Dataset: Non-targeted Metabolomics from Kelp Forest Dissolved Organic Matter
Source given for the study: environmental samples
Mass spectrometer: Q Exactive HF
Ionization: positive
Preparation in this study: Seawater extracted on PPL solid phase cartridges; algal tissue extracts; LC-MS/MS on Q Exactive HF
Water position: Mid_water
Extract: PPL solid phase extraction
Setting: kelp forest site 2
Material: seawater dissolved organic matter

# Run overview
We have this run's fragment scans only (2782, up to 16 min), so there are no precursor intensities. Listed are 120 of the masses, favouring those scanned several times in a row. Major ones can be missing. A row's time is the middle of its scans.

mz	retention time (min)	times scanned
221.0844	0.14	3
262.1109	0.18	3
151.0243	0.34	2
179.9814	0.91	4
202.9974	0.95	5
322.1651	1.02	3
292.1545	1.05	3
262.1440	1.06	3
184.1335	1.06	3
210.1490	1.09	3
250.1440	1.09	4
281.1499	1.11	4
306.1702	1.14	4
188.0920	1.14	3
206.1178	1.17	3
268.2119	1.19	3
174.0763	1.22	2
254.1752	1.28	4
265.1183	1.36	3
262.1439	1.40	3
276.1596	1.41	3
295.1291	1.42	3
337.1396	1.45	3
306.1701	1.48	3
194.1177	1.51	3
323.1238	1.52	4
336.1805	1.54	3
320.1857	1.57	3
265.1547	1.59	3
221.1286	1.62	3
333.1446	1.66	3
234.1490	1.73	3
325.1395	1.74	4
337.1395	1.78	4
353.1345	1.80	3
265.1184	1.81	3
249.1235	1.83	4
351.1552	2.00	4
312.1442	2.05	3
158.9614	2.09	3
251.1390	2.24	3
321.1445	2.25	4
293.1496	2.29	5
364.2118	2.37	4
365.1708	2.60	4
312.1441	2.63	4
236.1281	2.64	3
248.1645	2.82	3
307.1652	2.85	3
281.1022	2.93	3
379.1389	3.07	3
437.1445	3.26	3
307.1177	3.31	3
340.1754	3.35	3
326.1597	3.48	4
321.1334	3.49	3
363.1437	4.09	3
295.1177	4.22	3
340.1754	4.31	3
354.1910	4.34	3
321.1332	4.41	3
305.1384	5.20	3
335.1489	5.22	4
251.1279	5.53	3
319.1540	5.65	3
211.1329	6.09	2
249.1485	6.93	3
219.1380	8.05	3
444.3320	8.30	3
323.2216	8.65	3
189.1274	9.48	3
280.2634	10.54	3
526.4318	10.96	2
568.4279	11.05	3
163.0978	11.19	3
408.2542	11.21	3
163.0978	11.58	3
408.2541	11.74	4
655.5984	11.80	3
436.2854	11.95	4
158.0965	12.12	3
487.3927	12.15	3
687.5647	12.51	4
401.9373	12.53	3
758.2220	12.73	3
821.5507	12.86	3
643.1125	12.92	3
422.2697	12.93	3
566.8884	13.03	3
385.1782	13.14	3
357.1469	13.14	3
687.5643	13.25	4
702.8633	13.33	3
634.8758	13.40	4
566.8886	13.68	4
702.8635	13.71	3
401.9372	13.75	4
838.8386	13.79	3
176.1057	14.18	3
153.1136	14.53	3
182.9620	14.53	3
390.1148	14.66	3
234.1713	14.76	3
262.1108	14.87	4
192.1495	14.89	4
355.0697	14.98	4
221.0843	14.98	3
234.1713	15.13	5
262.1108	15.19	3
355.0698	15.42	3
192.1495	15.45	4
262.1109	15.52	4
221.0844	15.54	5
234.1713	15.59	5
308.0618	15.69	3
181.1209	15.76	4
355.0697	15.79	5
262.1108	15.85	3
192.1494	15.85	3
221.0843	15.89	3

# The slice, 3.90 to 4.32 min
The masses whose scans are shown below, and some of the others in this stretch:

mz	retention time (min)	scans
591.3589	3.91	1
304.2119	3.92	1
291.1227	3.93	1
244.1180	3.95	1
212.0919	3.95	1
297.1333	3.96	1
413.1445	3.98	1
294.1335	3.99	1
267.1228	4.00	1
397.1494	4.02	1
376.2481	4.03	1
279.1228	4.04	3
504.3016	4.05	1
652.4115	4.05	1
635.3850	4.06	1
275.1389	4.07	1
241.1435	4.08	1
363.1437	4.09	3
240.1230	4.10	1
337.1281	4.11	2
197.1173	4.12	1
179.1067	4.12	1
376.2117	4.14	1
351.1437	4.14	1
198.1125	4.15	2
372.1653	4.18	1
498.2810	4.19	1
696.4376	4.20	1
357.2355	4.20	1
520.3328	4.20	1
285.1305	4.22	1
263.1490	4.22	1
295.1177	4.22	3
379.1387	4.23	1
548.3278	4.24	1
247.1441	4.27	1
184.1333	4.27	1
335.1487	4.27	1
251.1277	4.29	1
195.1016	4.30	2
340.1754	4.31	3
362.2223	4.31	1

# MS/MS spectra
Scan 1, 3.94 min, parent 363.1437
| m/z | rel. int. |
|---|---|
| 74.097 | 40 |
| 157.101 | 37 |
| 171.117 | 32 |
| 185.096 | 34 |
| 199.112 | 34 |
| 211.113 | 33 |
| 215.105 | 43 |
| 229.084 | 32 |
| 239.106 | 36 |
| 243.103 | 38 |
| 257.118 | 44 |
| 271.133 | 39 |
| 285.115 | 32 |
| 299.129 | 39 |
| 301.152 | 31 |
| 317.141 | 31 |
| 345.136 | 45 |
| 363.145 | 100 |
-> Composition C19H23O7+; not identified further. Confidence 1.00.
Fragment ions:
363.145: C19H23O7+ precursor
299.129: C18H19O4+ (loss of CH2O2 + H2O)
271.133: C17H19O3+ (loss of C2H4O4)
257.118: C16H17O3+
243.103: C15H15O3+
211.113: C15H15O+
199.112: C14H15O+
171.117: C13H15+
157.101: C12H13+

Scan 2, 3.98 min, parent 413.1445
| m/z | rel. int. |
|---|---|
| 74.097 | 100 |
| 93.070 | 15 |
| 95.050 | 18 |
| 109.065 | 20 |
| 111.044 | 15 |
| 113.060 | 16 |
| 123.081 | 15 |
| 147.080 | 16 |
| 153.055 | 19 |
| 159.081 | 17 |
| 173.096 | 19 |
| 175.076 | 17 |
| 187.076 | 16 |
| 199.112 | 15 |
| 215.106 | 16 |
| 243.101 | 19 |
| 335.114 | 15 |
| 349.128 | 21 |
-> Ion formula probably C19H25O10+. Confidence 0.71.
Fragment ions:
335.114: C17H19O7+ (loss of C2H6O3)
243.101: C15H15O3+
215.106: C14H15O2+
199.112: C14H15O+
187.076: C12H11O2+
175.076: C11H11O2+
173.096: C12H13O+
159.081: C11H11O+
153.055: C8H9O3+
147.080: C10H11O+
123.081: C8H11O+
113.060: C6H9O2+
111.044: C6H7O2+
109.065: C7H9O+
95.050: C6H7O+
93.070: C7H9+

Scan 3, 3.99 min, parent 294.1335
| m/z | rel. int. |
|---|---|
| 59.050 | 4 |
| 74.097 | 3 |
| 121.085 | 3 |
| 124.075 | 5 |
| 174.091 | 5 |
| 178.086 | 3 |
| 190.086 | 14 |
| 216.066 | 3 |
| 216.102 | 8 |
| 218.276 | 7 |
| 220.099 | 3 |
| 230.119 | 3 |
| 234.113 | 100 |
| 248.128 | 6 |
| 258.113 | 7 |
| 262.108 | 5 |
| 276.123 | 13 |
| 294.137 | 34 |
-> Ion C15H20NO5+, likely [M+H]+ of C15H19NO5; structure open. Confidence 0.73.
Fragment ions:
294.137: C15H20NO5+ precursor
276.123: C15H18NO4+ (loss of H2O)
262.108: C14H16NO4+ (loss of CH4O)
258.113: C15H16NO3+ (loss of 2 H2O)
248.128: C14H18NO3+ (loss of CH2O2)
234.113: C13H16NO3+ (loss of C2H4O2)
216.102: C13H14NO2+ (loss of C2H6O3)
190.086: C11H12NO2+
174.091: C11H12NO+
124.075: C7H10NO+

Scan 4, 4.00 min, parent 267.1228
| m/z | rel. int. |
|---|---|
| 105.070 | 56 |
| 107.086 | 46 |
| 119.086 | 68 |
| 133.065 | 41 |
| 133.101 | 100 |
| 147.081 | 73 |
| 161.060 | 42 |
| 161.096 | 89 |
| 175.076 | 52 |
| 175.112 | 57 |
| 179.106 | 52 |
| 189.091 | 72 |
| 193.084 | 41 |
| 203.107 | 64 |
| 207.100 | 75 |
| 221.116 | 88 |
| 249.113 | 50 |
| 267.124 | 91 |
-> Ion C14H19O5+, likely [M+H]+ of C14H18O5; structure open. Confidence 0.84.
Chance of each structure for C14H18O5 [M+H]+:
CC1C(=O)OC2C(=O)C3(CCC(=O)O3)C(C)CCC12 (0.15)
CC12OC3CC4OC(=O)CC5CCCC(C3)(O1)C54O2 (0.04)
none of these (0.81)
Fragment ions:
267.124: C14H19O5+ precursor
249.113: C14H17O4+ (loss of H2O)
203.107: C13H15O2+ (loss of CH2O2 + H2O)
189.091: C12H13O2+ (loss of C2H6O3)
179.106: C11H15O2+ (loss of C3H4O3)
175.112: C12H15O+ (loss of C2H4O4)
175.076: C11H11O2+ (loss of C3H8O3)
161.096: C11H13O+
161.060: C10H9O2+
147.081: C10H11O+
133.101: C10H13+
133.065: C9H9O+
119.086: C9H11+
107.086: C8H11+
105.070: C8H9+

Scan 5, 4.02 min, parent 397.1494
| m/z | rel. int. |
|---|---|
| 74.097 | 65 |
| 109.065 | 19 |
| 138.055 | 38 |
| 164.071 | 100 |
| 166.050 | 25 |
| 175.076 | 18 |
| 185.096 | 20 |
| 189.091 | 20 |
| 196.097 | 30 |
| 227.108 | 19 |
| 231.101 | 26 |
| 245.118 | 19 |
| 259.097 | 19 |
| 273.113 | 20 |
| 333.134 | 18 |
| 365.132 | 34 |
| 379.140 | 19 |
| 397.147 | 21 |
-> Ion C19H25O9+, likely [M+H]+ of C19H24O9; structure open. Confidence 0.91.
Fragment ions:
397.147: C19H25O9+ precursor
379.140: C19H23O8+ (loss of H2O)
333.134: C18H21O6+ (loss of CH2O2 + H2O)
273.113: C16H17O4+
259.097: C15H15O4+
245.118: C15H17O3+
227.108: C15H15O2+
189.091: C12H13O2+
185.096: C13H13O+
175.076: C11H11O2+
109.065: C7H9O+

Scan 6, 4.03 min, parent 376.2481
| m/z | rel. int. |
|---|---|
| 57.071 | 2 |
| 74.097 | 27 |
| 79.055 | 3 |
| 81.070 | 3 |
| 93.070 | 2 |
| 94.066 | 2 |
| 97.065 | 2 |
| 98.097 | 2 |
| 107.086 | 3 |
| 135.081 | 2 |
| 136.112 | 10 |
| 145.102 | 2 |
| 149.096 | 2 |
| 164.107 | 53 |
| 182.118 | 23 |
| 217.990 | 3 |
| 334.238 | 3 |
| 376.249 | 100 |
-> Composition C22H34NO4+; not identified further. Confidence 0.99.
Fragment ions:
376.249: C22H34NO4+ precursor
334.238: C20H32NO3+ (loss of C2H2O)
182.118: C10H16NO2+
164.107: C10H14NO+
136.112: C9H14N+
107.086: C8H11+
81.070: C6H9+
79.055: C6H7+
74.097: C4H12N+

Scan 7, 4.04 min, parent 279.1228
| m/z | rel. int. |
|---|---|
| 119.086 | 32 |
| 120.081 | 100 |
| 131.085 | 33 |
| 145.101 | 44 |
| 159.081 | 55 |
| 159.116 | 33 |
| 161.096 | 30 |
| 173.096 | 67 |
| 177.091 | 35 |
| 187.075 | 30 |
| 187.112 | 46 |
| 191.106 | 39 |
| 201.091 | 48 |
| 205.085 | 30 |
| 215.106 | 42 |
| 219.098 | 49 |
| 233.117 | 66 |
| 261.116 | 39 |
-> Mass differences fit CH2O2 + H2O to 215.106. Fragments with one fitting formula: 159.081 C11H11O+, 145.101 C11H13+, 131.085 C10H11+, 120.081 C8H10N+, 119.086 C9H11+. Commonly read as 120.081 (phenylalanine immonium), though other structures fit.

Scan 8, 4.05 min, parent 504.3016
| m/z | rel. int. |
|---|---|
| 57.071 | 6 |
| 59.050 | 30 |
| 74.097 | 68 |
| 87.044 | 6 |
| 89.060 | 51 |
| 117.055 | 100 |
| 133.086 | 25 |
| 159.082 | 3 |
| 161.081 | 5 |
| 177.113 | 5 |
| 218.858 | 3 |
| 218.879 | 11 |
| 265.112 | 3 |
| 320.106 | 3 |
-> Composition C21H46NO12+; not identified further. Confidence 0.98. Likely class: Carboxylic acids and derivatives.
Fragment ions:
177.113: C8H17O4+
161.081: C7H13O4+
133.086: C6H13O3+
117.055: C5H9O3+
89.060: C4H9O2+
87.044: C4H7O2+
59.050: C3H7O+
57.071: C4H9+

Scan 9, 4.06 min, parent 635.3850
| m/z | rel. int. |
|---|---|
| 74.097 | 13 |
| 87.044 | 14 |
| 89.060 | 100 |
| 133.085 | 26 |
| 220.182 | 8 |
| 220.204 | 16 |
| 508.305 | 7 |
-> Likely HO-PEG14-OH, OCCOCCOCCOCCOCCOCCOCCOCCOCCOCCOCCOCCOCCOCCO (C28H58O15, [M+H]+). Confidence 0.80.
Chance of each structure for C28H58O15 [M+H]+:
HO-PEG14-OH, OCCOCCOCCOCCOCCOCCOCCOCCOCCOCCOCCOCCOCCOCCO (0.80)
none of these (0.20)
Fragment ions:
133.085: C6H13O3+
89.060: C4H9O2+
87.044: C4H7O2+

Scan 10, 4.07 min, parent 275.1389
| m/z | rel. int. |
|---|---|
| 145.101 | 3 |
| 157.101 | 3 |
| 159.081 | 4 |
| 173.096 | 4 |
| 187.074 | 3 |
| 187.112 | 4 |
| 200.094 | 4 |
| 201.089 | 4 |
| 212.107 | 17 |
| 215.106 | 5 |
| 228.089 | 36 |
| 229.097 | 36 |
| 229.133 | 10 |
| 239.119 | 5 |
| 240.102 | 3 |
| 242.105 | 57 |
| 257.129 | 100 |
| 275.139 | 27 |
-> Ion C15H19N2O3+, likely [M+H]+ of C15H18N2O3; structure open. Confidence 0.92.
Fragment ions:
275.139: C15H19N2O3+ precursor
257.129: C15H17N2O2+ (loss of H2O)
242.105: C14H14N2O2+•
239.119: C15H15N2O+ (loss of 2 H2O)
229.097: C13H13N2O2+ (loss of C2H6O)
228.089: C13H12N2O2+•
215.106: C14H15O2+ (loss of CH4N2O)
212.107: C14H14NO+ (loss of CH5NO2)
187.112: C13H15O+ (loss of C2H4N2O2)
173.096: C12H13O+

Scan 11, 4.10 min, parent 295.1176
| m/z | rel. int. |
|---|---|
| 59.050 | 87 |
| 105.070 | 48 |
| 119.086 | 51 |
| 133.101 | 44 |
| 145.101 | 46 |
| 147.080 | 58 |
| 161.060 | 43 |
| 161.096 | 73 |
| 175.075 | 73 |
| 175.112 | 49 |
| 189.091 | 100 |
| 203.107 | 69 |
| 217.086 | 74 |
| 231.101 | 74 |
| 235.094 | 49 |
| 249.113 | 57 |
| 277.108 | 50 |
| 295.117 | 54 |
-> Ion C15H19O6+, likely [M+H]+ of C15H18O6; structure open. Confidence 0.84.
Fragment ions:
295.117: C15H19O6+ precursor
277.108: C15H17O5+ (loss of H2O)
249.113: C14H17O4+ (loss of CH2O2)
217.086: C13H13O3+ (loss of C2H6O3)
203.107: C13H15O2+ (loss of C2H4O4)
189.091: C12H13O2+
175.112: C12H15O+
175.075: C11H11O2+
161.096: C11H13O+
161.060: C10H9O2+
147.080: C10H11O+
145.101: C11H13+
133.101: C10H13+
119.086: C9H11+
105.070: C8H9+
59.050: C3H7O+

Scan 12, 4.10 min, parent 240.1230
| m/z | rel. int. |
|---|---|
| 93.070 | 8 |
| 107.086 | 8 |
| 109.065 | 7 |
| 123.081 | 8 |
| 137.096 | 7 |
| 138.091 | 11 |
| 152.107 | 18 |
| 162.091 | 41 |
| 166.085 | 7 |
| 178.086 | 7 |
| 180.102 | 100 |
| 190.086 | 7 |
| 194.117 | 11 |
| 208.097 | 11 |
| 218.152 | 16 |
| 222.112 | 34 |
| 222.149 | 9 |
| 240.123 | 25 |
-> Composition C12H18NO4+; not identified further. Confidence 1.00.
Fragment ions:
240.123: C12H18NO4+ precursor
208.097: C11H14NO3+ (loss of CH4O)
194.117: C11H16NO2+ (loss of CH2O2)
190.086: C11H12NO2+
180.102: C10H14NO2+ (loss of C2H4O2)
178.086: C10H12NO2+ (loss of C2H6O2)
162.091: C10H12NO+ (loss of C2H6O3)
152.107: C9H14NO+ (loss of C3H4O3)
138.091: C8H12NO+
137.096: C9H13O+
123.081: C8H11O+
109.065: C7H9O+
107.086: C8H11+
93.070: C7H9+

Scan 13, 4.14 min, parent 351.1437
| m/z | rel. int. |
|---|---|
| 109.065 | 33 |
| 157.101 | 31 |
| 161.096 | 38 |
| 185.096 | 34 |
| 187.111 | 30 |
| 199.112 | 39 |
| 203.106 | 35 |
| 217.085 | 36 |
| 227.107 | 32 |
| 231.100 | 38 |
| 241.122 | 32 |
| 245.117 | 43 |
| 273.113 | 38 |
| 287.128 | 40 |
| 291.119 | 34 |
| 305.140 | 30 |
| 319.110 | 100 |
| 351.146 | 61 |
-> Ion C18H23O7+, likely [M+H]+ of C18H22O7; structure open. This scan alone may not settle the call. Confidence 0.85.
Fragment ions:
351.146: C18H23O7+ precursor
305.140: C17H21O5+ (loss of CH2O2)
287.128: C17H19O4+ (loss of CH2O2 + H2O)
273.113: C16H17O4+ (loss of C2H6O3)
245.117: C15H17O3+
241.122: C16H17O2+
227.107: C15H15O2+
199.112: C14H15O+
187.111: C13H15O+
185.096: C13H13O+
161.096: C11H13O+
157.101: C12H13+
109.065: C7H9O+

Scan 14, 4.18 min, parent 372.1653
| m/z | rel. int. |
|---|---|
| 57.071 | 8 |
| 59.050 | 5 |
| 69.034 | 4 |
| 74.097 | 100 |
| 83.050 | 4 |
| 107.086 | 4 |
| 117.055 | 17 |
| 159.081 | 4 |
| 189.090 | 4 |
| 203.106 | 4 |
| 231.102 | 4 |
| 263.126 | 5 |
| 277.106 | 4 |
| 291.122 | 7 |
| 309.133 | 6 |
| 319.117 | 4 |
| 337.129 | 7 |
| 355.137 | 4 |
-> Composition C17H26NO8+; not identified further. Confidence 0.95.
Fragment ions:
337.129: C17H21O7+ (loss of H2O + NH3)
309.133: C16H21O6+ (loss of CH5NO2)
117.055: C5H9O3+
59.050: C3H7O+
57.071: C4H9+

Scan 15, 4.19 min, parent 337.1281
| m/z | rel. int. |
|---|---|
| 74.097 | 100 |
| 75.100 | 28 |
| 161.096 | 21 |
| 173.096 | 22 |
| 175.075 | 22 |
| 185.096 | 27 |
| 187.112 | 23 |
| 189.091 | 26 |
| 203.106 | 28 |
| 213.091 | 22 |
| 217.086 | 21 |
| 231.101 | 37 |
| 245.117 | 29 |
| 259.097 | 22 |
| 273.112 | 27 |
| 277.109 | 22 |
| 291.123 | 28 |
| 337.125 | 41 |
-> Ion C17H21O7+, likely [M+H]+ of C17H20O7; structure open. Confidence 0.85.
Fragment ions:
291.123: C16H19O5+ (loss of CH2O2)
277.109: C15H17O5+ (loss of C2H4O2)
273.112: C16H17O4+ (loss of CH2O2 + H2O)
259.097: C15H15O4+ (loss of C2H6O3)
245.117: C15H17O3+ (loss of C2H4O4)
217.086: C13H13O3+
213.091: C14H13O2+
189.091: C12H13O2+
187.112: C13H15O+
185.096: C13H13O+
173.096: C12H13O+
161.096: C11H13O+

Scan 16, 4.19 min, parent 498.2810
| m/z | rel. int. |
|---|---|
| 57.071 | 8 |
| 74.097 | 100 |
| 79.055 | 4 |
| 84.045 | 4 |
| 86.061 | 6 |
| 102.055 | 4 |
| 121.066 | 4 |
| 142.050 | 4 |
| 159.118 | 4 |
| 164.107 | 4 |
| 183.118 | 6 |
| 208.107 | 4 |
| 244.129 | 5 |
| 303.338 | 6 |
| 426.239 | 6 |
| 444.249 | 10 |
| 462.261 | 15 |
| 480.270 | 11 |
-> Ion formula probably C22H45NO9P+. The call may need more than this one scan. Confidence 0.50.
Fragment ions:
183.118: C14H15+
142.050: C6H8NO3+
121.066: C8H9O+
102.055: C4H8NO2+
86.061: C4H8NO+
74.097: C4H12N+
57.071: C4H9+

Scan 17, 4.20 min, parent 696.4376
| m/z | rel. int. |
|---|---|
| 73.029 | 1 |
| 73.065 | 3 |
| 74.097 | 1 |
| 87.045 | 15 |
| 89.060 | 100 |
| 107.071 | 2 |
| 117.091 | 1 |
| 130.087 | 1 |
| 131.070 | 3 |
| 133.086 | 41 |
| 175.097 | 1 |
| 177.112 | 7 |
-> Likely HO-PEG15-OH, OCCOCCOCCOCCOCCOCCOCCOCCOCCOCCOCCOCCOCCOCCOCCO (C30H62O16, [M+NH4]+). Confidence 0.89. Likely class: Organooxygen compounds.
Chance of each structure for C30H62O16 [M+NH4]+:
HO-PEG15-OH, OCCOCCOCCOCCOCCOCCOCCOCCOCCOCCOCCOCCOCCOCCOCCO (0.89)
none of these (0.11)
Fragment ions:
177.112: C8H17O4+
133.086: C6H13O3+
89.060: C4H9O2+
87.045: C4H7O2+

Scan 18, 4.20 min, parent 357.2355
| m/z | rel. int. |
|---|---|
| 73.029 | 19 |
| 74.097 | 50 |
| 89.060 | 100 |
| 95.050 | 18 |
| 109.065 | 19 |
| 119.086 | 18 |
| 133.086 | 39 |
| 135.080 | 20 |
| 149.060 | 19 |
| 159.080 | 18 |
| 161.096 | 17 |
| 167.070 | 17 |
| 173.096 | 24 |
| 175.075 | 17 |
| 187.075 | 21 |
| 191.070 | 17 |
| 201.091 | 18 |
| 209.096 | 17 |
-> Fragments with one fitting formula: 133.086 C6H13O3+, 119.086 C9H11+, 109.065 C7H9O+, 95.050 C6H7O+, 89.060 C4H9O2+, 74.097 C4H12N+, 73.029 C3H5O2+. Commonly read as 133.086 (polyethylene glycol unit), 89.060 (polyethylene glycol unit), though other structures fit.

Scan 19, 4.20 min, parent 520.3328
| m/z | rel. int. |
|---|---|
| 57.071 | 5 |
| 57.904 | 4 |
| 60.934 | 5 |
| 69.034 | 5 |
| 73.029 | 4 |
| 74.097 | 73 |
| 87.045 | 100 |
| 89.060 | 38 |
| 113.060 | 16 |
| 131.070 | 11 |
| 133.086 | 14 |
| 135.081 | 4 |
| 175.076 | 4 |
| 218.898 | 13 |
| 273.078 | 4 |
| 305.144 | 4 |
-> Ion formula probably C22H50NO12+. Confidence 0.87. Likely class: Organooxygen compounds.
Fragment ions:
135.081: C9H11O+
133.086: C6H13O3+
131.070: C6H11O3+
113.060: C6H9O2+
89.060: C4H9O2+
87.045: C4H7O2+
73.029: C3H5O2+
69.034: C4H5O+
57.071: C4H9+

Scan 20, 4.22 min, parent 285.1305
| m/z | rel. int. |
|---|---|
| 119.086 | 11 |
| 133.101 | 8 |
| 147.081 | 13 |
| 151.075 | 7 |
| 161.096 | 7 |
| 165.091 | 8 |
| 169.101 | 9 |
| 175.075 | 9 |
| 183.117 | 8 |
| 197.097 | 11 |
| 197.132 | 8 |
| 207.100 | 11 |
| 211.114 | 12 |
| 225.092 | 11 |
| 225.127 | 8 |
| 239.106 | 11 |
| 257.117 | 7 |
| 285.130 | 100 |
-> Ion C12H22NaO6+, likely [M+Na]+ of C12H22O6; structure open. This ion alone may not settle the call. Confidence 0.93.
Fragment ions:
285.130: C12H22NaO6+ precursor
207.100: C10H16NaO3+ (loss of C2H6O3)
175.075: C11H11O2+
165.091: C10H13O2+
161.096: C11H13O+
151.075: C9H11O2+
147.081: C10H11O+
133.101: C10H13+
119.086: C9H11+

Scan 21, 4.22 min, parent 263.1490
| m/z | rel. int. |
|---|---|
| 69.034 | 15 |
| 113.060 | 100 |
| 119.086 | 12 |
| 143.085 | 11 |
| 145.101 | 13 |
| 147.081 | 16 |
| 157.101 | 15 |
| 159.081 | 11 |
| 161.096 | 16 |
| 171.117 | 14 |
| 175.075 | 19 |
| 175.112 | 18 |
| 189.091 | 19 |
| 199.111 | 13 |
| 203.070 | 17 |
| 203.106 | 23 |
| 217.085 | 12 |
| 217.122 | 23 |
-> Appears at about the same time as scan 20, and together they fit one molecule, C12H22O6, as [M+Na]+ there and [M+H]+ here. So this ion is probably C12H23O6+.
Chance of each structure for C12H22O6 [M+H]+:
C=C(C)C(=O)OCCOCCOCCOCCO (0.05)
CC=CC(=O)OCCOCCOCCOCCO (0.04)
O=C(OCCOCCOCCOCCO)C1CC1 (in silico) (0.03)
none of these (0.88)
Fragment ions:
175.075: C11H11O2+
161.096: C11H13O+
159.081: C11H11O+
147.081: C10H11O+
145.101: C11H13+
143.085: C11H11+
119.086: C9H11+
113.060: C6H9O2+
69.034: C4H5O+

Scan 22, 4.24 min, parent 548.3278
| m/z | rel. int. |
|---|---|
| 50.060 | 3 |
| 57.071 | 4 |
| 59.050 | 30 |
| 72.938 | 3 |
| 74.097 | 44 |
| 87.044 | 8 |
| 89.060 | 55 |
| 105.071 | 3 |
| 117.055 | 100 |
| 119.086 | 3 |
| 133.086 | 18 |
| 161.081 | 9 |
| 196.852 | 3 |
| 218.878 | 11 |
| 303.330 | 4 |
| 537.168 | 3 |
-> Composition C23H50NO13+; not identified further. Confidence 1.00. Likely class: Carboxylic acids and derivatives.
Fragment ions:
161.081: C7H13O4+
133.086: C6H13O3+
117.055: C5H9O3+
89.060: C4H9O2+
87.044: C4H7O2+
59.050: C3H7O+

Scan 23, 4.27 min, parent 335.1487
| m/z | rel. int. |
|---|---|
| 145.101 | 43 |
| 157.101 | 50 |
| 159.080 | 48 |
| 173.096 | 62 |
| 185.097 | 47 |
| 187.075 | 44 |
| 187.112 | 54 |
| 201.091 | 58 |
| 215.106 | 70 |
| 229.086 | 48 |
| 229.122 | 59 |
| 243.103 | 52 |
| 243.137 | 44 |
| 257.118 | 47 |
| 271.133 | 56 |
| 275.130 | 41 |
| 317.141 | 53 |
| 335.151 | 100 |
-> Composition C18H23O6+; not identified further. Confidence 1.00.
Fragment ions:
335.151: C18H23O6+ precursor
271.133: C17H19O3+ (loss of CH2O2 + H2O)
257.118: C16H17O3+ (loss of C2H6O3)
243.103: C15H15O3+ (loss of C3H8O3)
201.091: C13H13O2+
187.112: C13H15O+
187.075: C12H11O2+
185.097: C13H13O+
173.096: C12H13O+
159.080: C11H11O+
157.101: C12H13+
145.101: C11H13+

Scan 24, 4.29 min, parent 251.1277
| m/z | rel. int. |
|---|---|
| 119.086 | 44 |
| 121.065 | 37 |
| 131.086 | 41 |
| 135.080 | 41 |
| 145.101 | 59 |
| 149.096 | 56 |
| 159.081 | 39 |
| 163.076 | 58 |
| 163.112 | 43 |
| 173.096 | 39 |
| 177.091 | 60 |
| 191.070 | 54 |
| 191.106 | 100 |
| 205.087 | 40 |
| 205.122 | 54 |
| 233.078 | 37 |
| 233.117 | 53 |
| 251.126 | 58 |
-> Mass differences fit H2O to 233.117, CH2O2 to 205.122, C2H4O2 to 191.106, C5H8O4 to 119.086. Fragments with one fitting formula: 163.112 C11H15O+, 149.096 C10H13O+, 145.101 C11H13+, 135.080 C9H11O+, 131.086 C10H11+, 121.065 C8H9O+, 119.086 C9H11+.

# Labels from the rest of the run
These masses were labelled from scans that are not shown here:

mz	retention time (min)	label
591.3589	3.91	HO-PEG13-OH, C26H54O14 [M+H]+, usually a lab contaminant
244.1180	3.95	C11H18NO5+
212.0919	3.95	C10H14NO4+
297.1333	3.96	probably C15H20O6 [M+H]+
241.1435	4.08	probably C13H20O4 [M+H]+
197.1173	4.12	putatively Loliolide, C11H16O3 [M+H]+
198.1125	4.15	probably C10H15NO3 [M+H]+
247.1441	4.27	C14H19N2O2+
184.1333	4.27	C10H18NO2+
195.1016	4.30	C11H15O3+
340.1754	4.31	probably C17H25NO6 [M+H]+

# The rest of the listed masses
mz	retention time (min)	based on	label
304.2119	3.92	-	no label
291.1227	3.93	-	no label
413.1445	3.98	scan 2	tentatively C19H25O10+
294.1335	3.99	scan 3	probably C15H19NO5 [M+H]+
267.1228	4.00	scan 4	probably C14H18O5 [M+H]+
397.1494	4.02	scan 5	probably C19H24O9 [M+H]+
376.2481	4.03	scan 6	C22H34NO4+
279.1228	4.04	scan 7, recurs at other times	no label (perhaps background, or a peak's tail)
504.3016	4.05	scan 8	C21H46NO12+, in a PEG-type series, so probably a contaminant
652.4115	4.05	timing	probably [M+NH4]+ of the molecule that gives 635.3850 (likely HO-PEG14-OH), usually a lab contaminant
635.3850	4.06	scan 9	likely HO-PEG14-OH, C28H58O15 [M+H]+, usually a lab contaminant
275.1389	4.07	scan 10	probably C15H18N2O3 [M+H]+
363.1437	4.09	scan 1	C19H23O7+
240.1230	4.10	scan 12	C12H18NO4+
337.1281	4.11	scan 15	probably C17H20O7 [M+H]+
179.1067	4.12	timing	probably [M+H-H2O]+ of the molecule that gives 197.1173 (putatively Loliolide)
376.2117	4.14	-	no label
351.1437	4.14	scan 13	probably C18H22O7 [M+H]+
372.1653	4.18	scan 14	C17H26NO8+
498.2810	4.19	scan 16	tentatively C22H45NO9P+
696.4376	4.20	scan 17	likely HO-PEG15-OH, C30H62O16 [M+NH4]+, usually a lab contaminant
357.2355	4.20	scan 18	no label
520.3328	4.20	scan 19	tentatively C22H50NO12+, in a PEG-type series, so probably a contaminant
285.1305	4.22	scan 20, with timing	probably [M+Na]+ of the molecule that gives 263.1490 (C12H22O6)
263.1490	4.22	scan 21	probably C12H22O6 [M+H]+
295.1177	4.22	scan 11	probably C15H18O6 [M+H]+
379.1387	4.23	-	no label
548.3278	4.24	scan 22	C23H50NO13+, in a PEG-type series, so probably a contaminant
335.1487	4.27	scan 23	C18H23O6+
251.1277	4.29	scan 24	no label
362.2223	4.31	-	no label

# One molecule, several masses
- At 4.06 min, 2 masses probably come from one molecule, likely HO-PEG14-OH (C28H58O15), usually a lab contaminant: 635.3850 [M+H]+ and 652.4115 [M+NH4]+.
- At 4.12 min, 2 masses probably come from one molecule, putatively Loliolide (C11H16O3): 197.1173 [M+H]+ and 179.1067 [M+H-H2O]+.
- At 4.22 min, 2 masses probably come from one molecule, C12H22O6: 263.1490 [M+H]+ and 285.1305 [M+Na]+.